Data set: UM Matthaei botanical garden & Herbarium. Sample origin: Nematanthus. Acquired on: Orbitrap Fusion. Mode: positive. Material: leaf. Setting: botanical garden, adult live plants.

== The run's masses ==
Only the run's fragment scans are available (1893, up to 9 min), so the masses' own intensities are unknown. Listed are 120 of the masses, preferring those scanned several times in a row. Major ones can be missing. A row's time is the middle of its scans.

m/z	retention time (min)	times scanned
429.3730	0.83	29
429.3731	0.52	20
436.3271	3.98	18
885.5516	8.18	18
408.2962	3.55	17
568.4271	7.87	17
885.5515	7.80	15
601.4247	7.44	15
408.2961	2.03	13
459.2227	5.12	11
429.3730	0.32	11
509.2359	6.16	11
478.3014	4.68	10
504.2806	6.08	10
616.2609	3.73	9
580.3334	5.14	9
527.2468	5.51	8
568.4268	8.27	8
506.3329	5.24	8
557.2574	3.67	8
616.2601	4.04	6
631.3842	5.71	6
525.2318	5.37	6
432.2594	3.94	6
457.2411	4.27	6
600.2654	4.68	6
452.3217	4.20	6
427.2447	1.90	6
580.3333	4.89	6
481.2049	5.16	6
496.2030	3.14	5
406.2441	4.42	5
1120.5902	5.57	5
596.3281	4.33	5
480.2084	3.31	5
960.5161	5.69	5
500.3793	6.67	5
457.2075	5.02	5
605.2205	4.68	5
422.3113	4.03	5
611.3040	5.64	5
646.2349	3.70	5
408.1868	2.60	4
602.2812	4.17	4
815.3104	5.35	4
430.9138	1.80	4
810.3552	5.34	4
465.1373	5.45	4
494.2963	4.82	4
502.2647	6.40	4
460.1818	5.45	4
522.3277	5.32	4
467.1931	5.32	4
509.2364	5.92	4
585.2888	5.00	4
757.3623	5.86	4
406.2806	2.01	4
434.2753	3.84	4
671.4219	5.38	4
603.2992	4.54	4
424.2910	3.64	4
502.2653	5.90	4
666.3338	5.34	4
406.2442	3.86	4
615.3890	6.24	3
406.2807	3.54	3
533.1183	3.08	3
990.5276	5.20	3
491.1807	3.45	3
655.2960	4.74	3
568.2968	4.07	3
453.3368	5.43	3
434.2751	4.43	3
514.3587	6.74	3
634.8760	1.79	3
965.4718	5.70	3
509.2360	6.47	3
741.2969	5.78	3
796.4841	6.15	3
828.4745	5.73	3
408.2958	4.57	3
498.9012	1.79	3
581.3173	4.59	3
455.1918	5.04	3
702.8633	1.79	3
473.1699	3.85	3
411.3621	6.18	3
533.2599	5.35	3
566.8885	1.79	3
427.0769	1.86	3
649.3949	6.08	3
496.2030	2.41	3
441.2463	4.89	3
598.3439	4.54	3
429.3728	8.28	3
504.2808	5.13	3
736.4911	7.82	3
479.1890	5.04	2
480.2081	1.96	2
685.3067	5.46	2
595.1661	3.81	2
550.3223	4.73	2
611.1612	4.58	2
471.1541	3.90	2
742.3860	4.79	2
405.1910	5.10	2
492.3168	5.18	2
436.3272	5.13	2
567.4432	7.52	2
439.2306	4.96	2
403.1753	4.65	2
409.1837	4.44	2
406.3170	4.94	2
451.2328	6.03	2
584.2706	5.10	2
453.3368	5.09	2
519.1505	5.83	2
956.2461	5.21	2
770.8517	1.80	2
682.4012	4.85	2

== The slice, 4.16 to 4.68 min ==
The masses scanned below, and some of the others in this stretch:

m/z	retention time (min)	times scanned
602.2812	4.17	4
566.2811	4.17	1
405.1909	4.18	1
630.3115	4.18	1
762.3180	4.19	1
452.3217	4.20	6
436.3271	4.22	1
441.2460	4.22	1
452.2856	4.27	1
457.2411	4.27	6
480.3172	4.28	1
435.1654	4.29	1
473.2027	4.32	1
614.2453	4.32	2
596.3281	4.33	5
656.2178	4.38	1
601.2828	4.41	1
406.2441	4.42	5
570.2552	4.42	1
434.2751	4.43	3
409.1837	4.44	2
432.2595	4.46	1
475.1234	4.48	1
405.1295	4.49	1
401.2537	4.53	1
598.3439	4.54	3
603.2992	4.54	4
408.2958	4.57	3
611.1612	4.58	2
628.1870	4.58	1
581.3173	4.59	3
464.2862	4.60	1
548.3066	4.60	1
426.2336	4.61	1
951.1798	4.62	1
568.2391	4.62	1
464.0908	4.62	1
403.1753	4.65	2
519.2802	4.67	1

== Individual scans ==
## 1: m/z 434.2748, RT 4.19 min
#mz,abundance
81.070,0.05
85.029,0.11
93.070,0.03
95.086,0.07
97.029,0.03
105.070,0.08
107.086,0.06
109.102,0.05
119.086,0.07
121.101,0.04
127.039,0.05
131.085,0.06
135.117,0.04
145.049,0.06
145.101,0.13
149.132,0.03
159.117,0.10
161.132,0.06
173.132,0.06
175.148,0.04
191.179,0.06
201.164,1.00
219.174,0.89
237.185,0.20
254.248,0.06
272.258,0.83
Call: Composition C21H40NO8+; not identified further.
Assigned peaks: 81.070: C6H9+ | 85.029: C4H5O2+ | 95.086: C7H11+ | 105.070: C8H9+ | 107.086: C8H11+ | 109.102: C8H13+ | 119.086: C9H11+ | 121.101: C9H13+ | 127.039: C6H7O3+ | 131.085: C10H11+ | 135.117: C10H15+ | 145.049: C6H9O4+ | 145.101: C11H13+ | 159.117: C12H15+ | 161.132: C12H17+ | 173.132: C13H17+ | 175.148: C13H19+ | 191.179: C14H23+ | 201.164: C15H21+ | 219.174: C15H23O+ | 237.185: C15H25O2+ | 254.248: C16H32NO+ | 272.258: C16H34NO2+

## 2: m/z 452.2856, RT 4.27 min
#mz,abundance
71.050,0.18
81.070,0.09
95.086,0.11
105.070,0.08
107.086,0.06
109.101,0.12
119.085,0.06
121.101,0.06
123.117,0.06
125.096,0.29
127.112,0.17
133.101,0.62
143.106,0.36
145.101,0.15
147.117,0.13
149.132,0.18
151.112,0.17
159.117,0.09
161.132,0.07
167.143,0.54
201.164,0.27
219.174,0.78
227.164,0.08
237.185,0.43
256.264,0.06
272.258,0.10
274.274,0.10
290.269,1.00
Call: Composition C21H42NO9+; not identified further.
Assigned peaks: 71.050: C4H7O+ | 81.070: C6H9+ | 95.086: C7H11+ | 105.070: C8H9+ | 107.086: C8H11+ | 109.101: C8H13+ | 119.085: C9H11+ | 121.101: C9H13+ | 123.117: C9H15+ | 125.096: C8H13O+ | 127.112: C8H15O+ | 133.101: C10H13+ | 143.106: C8H15O2+ | 145.101: C11H13+ | 147.117: C11H15+ | 149.132: C11H17+ | 151.112: C10H15O+ | 159.117: C12H15+ | 161.132: C12H17+ | 167.143: C11H19O+ | 201.164: C15H21+ | 219.174: C15H23O+ | 227.164: C13H23O3+ | 237.185: C15H25O2+ | 256.264: C16H34NO+ | 272.258: C16H34NO2+ | 274.274: C16H36NO2+ | 290.269: C16H36NO3+

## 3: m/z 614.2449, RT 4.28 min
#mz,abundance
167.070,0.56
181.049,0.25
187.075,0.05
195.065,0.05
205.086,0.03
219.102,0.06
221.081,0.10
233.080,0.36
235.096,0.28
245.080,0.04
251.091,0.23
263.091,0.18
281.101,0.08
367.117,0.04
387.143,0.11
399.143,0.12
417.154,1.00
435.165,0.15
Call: [M+NH4]+ of C28H36O14; a weak lead is COc1cc(C(=O)C2COC(c3cc(OC)c(OC4OC(CO)C(O)C(O)C4O)c(OC)c3)C2CO)cc(OC)c1O or something close to it. Likely class: Lignan glycosides.
Assigned peaks: 167.070: C9H11O3+ | 181.049: C9H9O4+ | 187.075: C12H11O2+ | 195.065: C10H11O4+ | 219.102: C13H15O3+ | 221.081: C12H13O4+ | 233.080: C13H13O4+ | 235.096: C13H15O4+ | 251.091: C13H15O5+ | 263.091: C14H15O5+ | 281.101: C14H17O6+ | 387.143: C21H23O7+ | 417.154: C22H25O8+ | 435.165: C22H27O9+

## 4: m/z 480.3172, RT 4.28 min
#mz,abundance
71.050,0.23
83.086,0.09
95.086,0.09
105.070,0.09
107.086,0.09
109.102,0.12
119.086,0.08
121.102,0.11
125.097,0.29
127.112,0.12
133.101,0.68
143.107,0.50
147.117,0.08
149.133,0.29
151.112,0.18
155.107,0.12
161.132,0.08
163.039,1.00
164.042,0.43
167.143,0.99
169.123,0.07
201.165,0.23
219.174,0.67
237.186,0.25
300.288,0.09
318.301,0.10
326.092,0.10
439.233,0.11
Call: C23H46NO9+; most likely C23H42O9 as [M+NH4]+. No structure assigned.
Assigned peaks: 71.050: C4H7O+ | 83.086: C6H11+ | 95.086: C7H11+ | 105.070: C8H9+ | 107.086: C8H11+ | 109.102: C8H13+ | 119.086: C9H11+ | 121.102: C9H13+ | 125.097: C8H13O+ | 127.112: C8H15O+ | 133.101: C10H13+ | 143.107: C8H15O2+ | 147.117: C11H15+ | 149.133: C11H17+ | 151.112: C10H15O+ | 155.107: C9H15O2+ | 161.132: C12H17+ | 163.039: C9H7O3+ | 167.143: C11H19O+ | 169.123: C10H17O2+ | 219.174: C15H23O+ | 237.186: C15H25O2+ | 318.301: C18H40NO3+

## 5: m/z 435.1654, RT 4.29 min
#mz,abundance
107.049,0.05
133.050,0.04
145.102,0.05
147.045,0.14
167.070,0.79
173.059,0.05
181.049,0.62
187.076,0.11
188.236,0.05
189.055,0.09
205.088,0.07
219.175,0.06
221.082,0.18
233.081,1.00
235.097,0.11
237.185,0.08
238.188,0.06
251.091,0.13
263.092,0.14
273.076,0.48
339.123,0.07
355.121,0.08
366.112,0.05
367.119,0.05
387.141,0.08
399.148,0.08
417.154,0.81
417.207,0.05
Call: [M+H]+ of C22H26O9; a weak lead is Ciwujiatone, COc1cc(C(=O)C2COC(c3cc(OC)c(O)c(OC)c3)C2CO)cc(OC)c1O or something close to it.
Chance of each structure for C22H26O9 [M+H]+: Ciwujiatone, COc1cc(C(=O)C2COC(c3cc(OC)c(O)c(OC)c3)C2CO)cc(OC)c1O, p=0.42 | COc1cc(C2OCC3C2COC3(O)c2cc(OC)c(O)c(OC)c2)cc(OC)c1O (in silico), p=0.03 | other, p=0.55
Assigned peaks: 107.049: C7H7O+ | 133.050: C5H9O4+ | 147.045: C9H7O2+ | 167.070: C9H11O3+ | 173.059: C11H9O2+ | 181.049: C9H9O4+ | 187.076: C12H11O2+ | 189.055: C11H9O3+ | 219.175: C15H23O+ | 221.082: C12H13O4+ | 233.081: C13H13O4+ | 235.097: C13H15O4+ | 251.091: C13H15O5+ | 263.092: C14H15O5+ | 273.076: C15H13O5+ | 339.123: C20H19O5+ | 367.119: C21H19O6+ | 417.154: C22H25O8+ (loss of H2O)

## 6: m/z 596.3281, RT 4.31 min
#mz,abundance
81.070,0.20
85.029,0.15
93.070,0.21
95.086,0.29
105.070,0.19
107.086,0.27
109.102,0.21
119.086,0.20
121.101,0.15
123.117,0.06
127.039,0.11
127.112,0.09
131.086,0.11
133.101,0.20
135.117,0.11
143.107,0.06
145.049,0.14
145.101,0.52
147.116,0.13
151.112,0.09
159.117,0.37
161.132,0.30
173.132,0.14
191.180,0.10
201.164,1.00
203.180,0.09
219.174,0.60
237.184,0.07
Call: C27H50NO13+; most likely C27H46O13 as [M+NH4]+. No structure assigned.
Assigned peaks: 81.070: C6H9+ | 85.029: C4H5O2+ | 93.070: C7H9+ | 95.086: C7H11+ | 105.070: C8H9+ | 107.086: C8H11+ | 109.102: C8H13+ | 119.086: C9H11+ | 121.101: C9H13+ | 123.117: C9H15+ | 127.039: C6H7O3+ | 127.112: C8H15O+ | 131.086: C10H11+ | 133.101: C10H13+ | 135.117: C10H15+ | 143.107: C8H15O2+ | 145.049: C6H9O4+ | 145.101: C11H13+ | 147.116: C11H15+ | 151.112: C10H15O+ | 159.117: C12H15+ | 161.132: C12H17+ | 173.132: C13H17+ | 191.180: C14H23+ | 201.164: C15H21+ | 203.180: C15H23+ | 219.174: C15H23O+ | 237.184: C15H25O2+

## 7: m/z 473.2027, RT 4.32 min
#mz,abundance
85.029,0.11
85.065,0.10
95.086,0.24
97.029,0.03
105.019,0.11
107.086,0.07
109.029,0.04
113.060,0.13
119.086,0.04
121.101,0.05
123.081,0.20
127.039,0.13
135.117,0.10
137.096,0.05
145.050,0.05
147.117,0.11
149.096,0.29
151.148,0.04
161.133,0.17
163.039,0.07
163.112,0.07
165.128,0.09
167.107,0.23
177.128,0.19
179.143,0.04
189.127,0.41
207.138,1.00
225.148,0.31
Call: Composition C22H33O11+; not identified further.
Assigned peaks: 85.029: C4H5O2+ | 85.065: C5H9O+ | 95.086: C7H11+ | 105.019: C3H5O4+ | 107.086: C8H11+ | 109.029: C6H5O2+ | 113.060: C6H9O2+ | 119.086: C9H11+ | 121.101: C9H13+ | 123.081: C8H11O+ | 127.039: C6H7O3+ | 135.117: C10H15+ | 137.096: C9H13O+ | 145.050: C6H9O4+ | 147.117: C11H15+ | 149.096: C10H13O+ | 161.133: C12H17+ | 163.039: C9H7O3+ | 163.112: C11H15O+ | 165.128: C11H17O+ | 167.107: C10H15O2+ | 177.128: C12H17O+ | 189.127: C13H17O+ | 207.138: C13H19O2+ | 225.148: C13H21O3+

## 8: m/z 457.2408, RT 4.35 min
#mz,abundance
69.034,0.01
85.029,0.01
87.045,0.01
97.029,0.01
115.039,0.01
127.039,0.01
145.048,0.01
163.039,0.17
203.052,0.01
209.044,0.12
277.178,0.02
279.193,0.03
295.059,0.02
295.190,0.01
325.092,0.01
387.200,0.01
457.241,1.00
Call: C21H38NaO9+; most likely C21H38O9 as [M+Na]+. No structure assigned. A better scan would help confirm this.
Assigned peaks: 85.029: C4H5O2+ | 87.045: C4H7O2+ | 97.029: C5H5O2+ | 115.039: C5H7O3+ | 127.039: C6H7O3+ | 163.039: C9H7O3+ | 203.052: C6H12NaO6+ | 209.044: C10H9O5+ | 277.178: C15H26NaO3+ | 279.193: C15H28NaO3+ | 457.241: C21H38NaO9+ precursor

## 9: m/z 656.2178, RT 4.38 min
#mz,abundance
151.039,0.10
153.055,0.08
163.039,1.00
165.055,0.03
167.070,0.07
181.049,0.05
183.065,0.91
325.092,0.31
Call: C29H38NO16+; most likely C29H34O16 as [M+NH4]+. No structure assigned.
Assigned peaks: 151.039: C8H7O3+ | 153.055: C8H9O3+ | 163.039: C9H7O3+ | 167.070: C9H11O3+ | 181.049: C9H9O4+ | 183.065: C9H11O4+ | 325.092: C15H17O8+

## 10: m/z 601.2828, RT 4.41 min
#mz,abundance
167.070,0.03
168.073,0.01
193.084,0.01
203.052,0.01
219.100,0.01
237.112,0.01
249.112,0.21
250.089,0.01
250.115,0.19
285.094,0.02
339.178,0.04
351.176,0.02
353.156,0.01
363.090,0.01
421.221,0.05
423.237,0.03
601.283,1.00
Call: Elutes with scan 6, and the two masses fit one molecule, C27H46O13, as [M+NH4]+ there and [M+Na]+ here. The ion is then C27H46NaO13+.
Assigned peaks: 167.070: C9H11O3+ | 249.112: C14H17O4+ | 285.094: C11H18NaO7+ | 339.178: C16H28NaO6+ | 353.156: C16H26NaO7+ | 363.090: C12H20NaO11+ | 421.221: C21H34NaO7+ | 423.237: C23H35O7+ | 601.283: C27H46NaO13+ precursor

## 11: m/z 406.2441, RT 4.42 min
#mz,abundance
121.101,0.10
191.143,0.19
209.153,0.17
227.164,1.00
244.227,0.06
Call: C19H36NO8+; most likely C19H32O8 as [M+NH4]+. No structure assigned.
Assigned peaks: 121.101: C9H13+ | 191.143: C13H19O+ | 209.153: C13H21O2+ | 227.164: C13H23O3+ | 244.227: C14H30NO2+

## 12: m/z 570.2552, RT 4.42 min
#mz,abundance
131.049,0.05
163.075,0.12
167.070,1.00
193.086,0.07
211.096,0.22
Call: C27H40NO12+; most likely C27H36O12 as [M+NH4]+. No structure assigned.
Assigned peaks: 131.049: C9H7O+ | 163.075: C10H11O2+ | 167.070: C9H11O3+ | 193.086: C11H13O3+ | 211.096: C11H15O4+

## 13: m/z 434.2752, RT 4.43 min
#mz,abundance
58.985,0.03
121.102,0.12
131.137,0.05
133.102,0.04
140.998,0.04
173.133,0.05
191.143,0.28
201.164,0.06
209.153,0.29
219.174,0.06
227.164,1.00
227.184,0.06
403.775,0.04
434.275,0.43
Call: C21H40NO8+; most likely C21H36O8 as [M+NH4]+. No structure assigned.
Assigned peaks: 121.102: C9H13+ | 173.133: C13H17+ | 191.143: C13H19O+ | 201.164: C15H21+ | 209.153: C13H21O2+ | 219.174: C15H23O+ | 227.164: C13H23O3+ | 434.275: C21H40NO8+ precursor

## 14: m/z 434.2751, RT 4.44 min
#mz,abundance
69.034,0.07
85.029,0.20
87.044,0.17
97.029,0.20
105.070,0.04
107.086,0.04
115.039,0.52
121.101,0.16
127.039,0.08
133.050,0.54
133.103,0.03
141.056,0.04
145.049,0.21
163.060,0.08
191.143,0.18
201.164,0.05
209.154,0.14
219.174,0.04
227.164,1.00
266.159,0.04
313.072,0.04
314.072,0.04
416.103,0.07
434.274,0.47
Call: C21H40NO8+; most likely C21H36O8 as [M+NH4]+. No structure assigned. A better scan would help confirm this.
Assigned peaks: 69.034: C4H5O+ | 85.029: C4H5O2+ | 87.044: C4H7O2+ | 97.029: C5H5O2+ | 107.086: C8H11+ | 115.039: C5H7O3+ | 121.101: C9H13+ | 127.039: C6H7O3+ | 133.050: C5H9O4+ | 145.049: C6H9O4+ | 163.060: C6H11O5+ | 191.143: C13H19O+ | 201.164: C15H21+ | 209.154: C13H21O2+ | 219.174: C15H23O+ | 227.164: C13H23O3+ | 434.274: C21H40NO8+ precursor

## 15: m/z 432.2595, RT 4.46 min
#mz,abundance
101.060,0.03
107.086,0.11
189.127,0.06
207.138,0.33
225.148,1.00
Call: Ion formula probably C21H38NO8+.
Assigned peaks: 107.086: C8H11+ | 189.127: C13H17O+ | 207.138: C13H19O2+ | 225.148: C13H21O3+

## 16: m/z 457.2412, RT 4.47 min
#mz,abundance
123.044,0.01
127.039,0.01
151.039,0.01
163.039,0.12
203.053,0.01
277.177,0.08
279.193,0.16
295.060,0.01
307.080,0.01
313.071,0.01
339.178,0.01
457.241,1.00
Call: C21H38NaO9+; most likely C21H38O9 as [M+Na]+. No structure assigned.
Assigned peaks: 123.044: C7H7O2+ | 163.039: C9H7O3+ | 203.053: C6H12NaO6+ | 277.177: C15H26NaO3+ | 279.193: C15H28NaO3+ | 457.241: C21H38NaO9+ precursor

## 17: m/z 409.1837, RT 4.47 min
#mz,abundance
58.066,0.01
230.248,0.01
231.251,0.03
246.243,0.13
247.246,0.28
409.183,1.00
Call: Composition C19H30NaO8+; not identified further. Another ion of the same compound would help confirm this.

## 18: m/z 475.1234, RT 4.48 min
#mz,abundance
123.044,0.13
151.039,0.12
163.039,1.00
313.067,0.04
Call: Ion formula probably C23H23O11+.
Assigned peaks: 123.044: C7H7O2+ | 151.039: C8H7O3+ | 163.039: C9H7O3+

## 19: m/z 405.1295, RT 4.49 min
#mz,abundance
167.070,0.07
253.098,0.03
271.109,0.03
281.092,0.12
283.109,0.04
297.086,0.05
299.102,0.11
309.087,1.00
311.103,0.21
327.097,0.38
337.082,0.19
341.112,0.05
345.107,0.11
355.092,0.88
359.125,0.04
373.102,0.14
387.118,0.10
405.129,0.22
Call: C19H21N2O8+ fits the precursor's mass; [M+H]+ of C19H20N2O8. Structure not assigned.
Assigned peaks: 167.070: C9H11O3+ | 281.092: C16H13N2O3+ | 297.086: C16H13N2O4+ | 299.102: C16H15N2O4+ | 309.087: C17H13N2O4+ | 311.103: C17H15N2O4+ (loss of C2H6O4) | 327.097: C17H15N2O5+ (loss of C2H6O3) | 337.082: C18H13N2O5+ | 341.112: C18H17N2O5+ (loss of CH2O2 + H2O) | 345.107: C17H17N2O6+ (loss of C2H4O2) | 355.092: C18H15N2O6+ | 359.125: C18H19N2O6+ (loss of CH2O2) | 373.102: C18H17N2O7+ (loss of CH4O) | 387.118: C19H19N2O7+ (loss of H2O) | 405.129: C19H21N2O8+ precursor

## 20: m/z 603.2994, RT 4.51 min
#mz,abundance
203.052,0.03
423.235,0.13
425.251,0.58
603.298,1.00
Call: C27H48NaO13+; most likely C27H48O13 as [M+Na]+. No structure assigned.
Chance of each structure for C27H48O13 [M+Na]+: C=CC(C)(CCC=C(C)CCC(OC1OC(CO)C(O)C(O)C1O)C(C)(C)O)OC1OC(CO)C(O)C(O)C1O (in silico), p=0.13 | C=CC(C)(CCC=C(C)CCC(O)C(C)(C)OC1OC(CO)C(O)C(O)C1O)OC1OC(CO)C(O)C(O)C1O (in silico), p=0.05 | other, p=0.82
Assigned peaks: 203.052: C6H12NaO6+ | 423.235: C21H36NaO7+ | 425.251: C21H38NaO7+ | 603.298: C27H48NaO13+ precursor

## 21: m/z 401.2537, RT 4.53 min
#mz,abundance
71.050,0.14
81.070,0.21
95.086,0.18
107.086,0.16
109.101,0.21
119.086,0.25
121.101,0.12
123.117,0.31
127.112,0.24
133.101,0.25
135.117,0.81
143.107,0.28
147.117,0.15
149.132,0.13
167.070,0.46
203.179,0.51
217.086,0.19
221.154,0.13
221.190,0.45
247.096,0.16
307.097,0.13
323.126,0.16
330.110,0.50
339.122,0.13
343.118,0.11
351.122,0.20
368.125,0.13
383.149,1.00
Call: C21H37O7+; most likely C21H36O7 as [M+H]+. No structure assigned.
Assigned peaks: 71.050: C4H7O+ | 81.070: C6H9+ | 95.086: C7H11+ | 107.086: C8H11+ | 109.101: C8H13+ | 119.086: C9H11+ | 121.101: C9H13+ | 123.117: C9H15+ | 127.112: C8H15O+ | 133.101: C10H13+ | 135.117: C10H15+ | 143.107: C8H15O2+ | 147.117: C11H15+ | 149.132: C11H17+ | 167.070: C9H11O3+ | 203.179: C15H23+ | 217.086: C13H13O3+ | 221.154: C14H21O2+ | 221.190: C15H25O+

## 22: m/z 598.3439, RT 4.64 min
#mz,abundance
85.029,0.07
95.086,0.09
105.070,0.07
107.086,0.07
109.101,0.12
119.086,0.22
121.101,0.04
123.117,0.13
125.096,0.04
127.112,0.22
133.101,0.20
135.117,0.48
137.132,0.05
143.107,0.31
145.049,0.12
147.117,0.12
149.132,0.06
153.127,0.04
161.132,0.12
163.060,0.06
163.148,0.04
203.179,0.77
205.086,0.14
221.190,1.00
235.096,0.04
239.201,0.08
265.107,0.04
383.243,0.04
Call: Elutes with scan 20, and together they fit one molecule, C27H48O13, as [M+Na]+ there and [M+NH4]+ here. So this ion is probably C27H52NO13+.
Assigned peaks: 85.029: C4H5O2+ | 95.086: C7H11+ | 105.070: C8H9+ | 107.086: C8H11+ | 109.101: C8H13+ | 119.086: C9H11+ | 123.117: C9H15+ | 127.112: C8H15O+ | 133.101: C10H13+ | 135.117: C10H15+ | 137.132: C10H17+ | 143.107: C8H15O2+ | 145.049: C6H9O4+ | 147.117: C11H15+ | 149.132: C11H17+ | 153.127: C10H17O+ | 161.132: C12H17+ | 163.060: C6H11O5+ | 163.148: C12H19+ | 203.179: C15H23+ | 205.086: C12H13O3+ | 221.190: C15H25O+ | 235.096: C13H15O4+ | 239.201: C15H27O2+ | 265.107: C14H17O5+

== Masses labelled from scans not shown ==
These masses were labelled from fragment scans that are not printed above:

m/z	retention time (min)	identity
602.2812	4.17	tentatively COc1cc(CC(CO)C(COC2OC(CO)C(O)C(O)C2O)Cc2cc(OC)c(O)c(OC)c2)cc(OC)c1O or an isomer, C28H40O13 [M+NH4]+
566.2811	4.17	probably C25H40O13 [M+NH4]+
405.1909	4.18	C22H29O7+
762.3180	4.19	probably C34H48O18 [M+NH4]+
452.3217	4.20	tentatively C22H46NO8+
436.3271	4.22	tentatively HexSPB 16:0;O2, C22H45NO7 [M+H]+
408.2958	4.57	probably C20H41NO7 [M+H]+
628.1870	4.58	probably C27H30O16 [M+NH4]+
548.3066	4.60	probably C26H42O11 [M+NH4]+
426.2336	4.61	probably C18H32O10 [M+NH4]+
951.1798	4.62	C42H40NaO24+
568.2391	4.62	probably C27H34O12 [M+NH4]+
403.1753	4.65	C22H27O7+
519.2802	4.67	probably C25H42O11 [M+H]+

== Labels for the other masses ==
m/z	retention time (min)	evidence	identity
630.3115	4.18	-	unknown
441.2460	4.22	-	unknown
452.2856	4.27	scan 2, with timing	probably [M+NH4]+ of the molecule that gives 457.2411 (C21H38O9)
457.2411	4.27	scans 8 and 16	probably C21H38O9 [M+Na]+
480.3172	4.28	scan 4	probably C23H42O9 [M+NH4]+
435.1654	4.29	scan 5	tentatively Ciwujiatone or an isomer, C22H26O9 [M+H]+
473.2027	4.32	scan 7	C22H33O11+
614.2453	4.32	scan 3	tentatively COc1cc(C(=O)C2COC(c3cc(OC)c(OC4OC(CO)C(O)C(O)C4O)c(OC)c3)C2CO)cc(OC)c1O or an isomer, C28H36O14 [M+NH4]+
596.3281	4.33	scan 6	probably C27H46O13 [M+NH4]+
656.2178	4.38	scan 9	probably C29H34O16 [M+NH4]+
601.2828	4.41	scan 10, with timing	probably [M+Na]+ of the molecule that gives 596.3281 (C27H46O13)
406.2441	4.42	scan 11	probably C19H32O8 [M+NH4]+
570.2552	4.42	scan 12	probably C27H36O12 [M+NH4]+
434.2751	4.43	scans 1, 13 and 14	probably C21H36O8 [M+NH4]+
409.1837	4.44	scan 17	probably C19H30NaO8+
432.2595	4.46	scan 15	tentatively C21H38NO8+
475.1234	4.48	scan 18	tentatively C23H23O11+
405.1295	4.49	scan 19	probably C19H20N2O8 [M+H]+
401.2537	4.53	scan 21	probably C21H36O7 [M+H]+
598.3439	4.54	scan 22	probably C27H48O13 [M+NH4]+
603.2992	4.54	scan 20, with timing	probably [M+Na]+ of the molecule that gives 598.3439 (C27H48O13)
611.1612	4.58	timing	probably [M+H]+ of the molecule that gives 628.1870 (C27H30O16)
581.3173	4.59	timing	probably [M+H]+ of the molecule that gives 598.3439 (C27H48O13)
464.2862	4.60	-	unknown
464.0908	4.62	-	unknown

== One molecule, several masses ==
- At 4.27 min, 2 masses probably come from one molecule, C21H38O9: 457.2411 [M+Na]+ and 452.2856 [M+NH4]+.
- At 4.33 min, 2 masses probably come from one molecule, C27H46O13: 596.3281 [M+NH4]+ and 601.2828 [M+Na]+.
- At 4.54 min, 3 masses probably come from one molecule, C27H48O13: 598.3439 [M+NH4]+, 581.3173 [M+H]+ and 603.2992 [M+Na]+.
- At 4.58 min, 2 masses probably come from one molecule, C27H30O16: 628.1870 [M+NH4]+ and 611.1612 [M+H]+.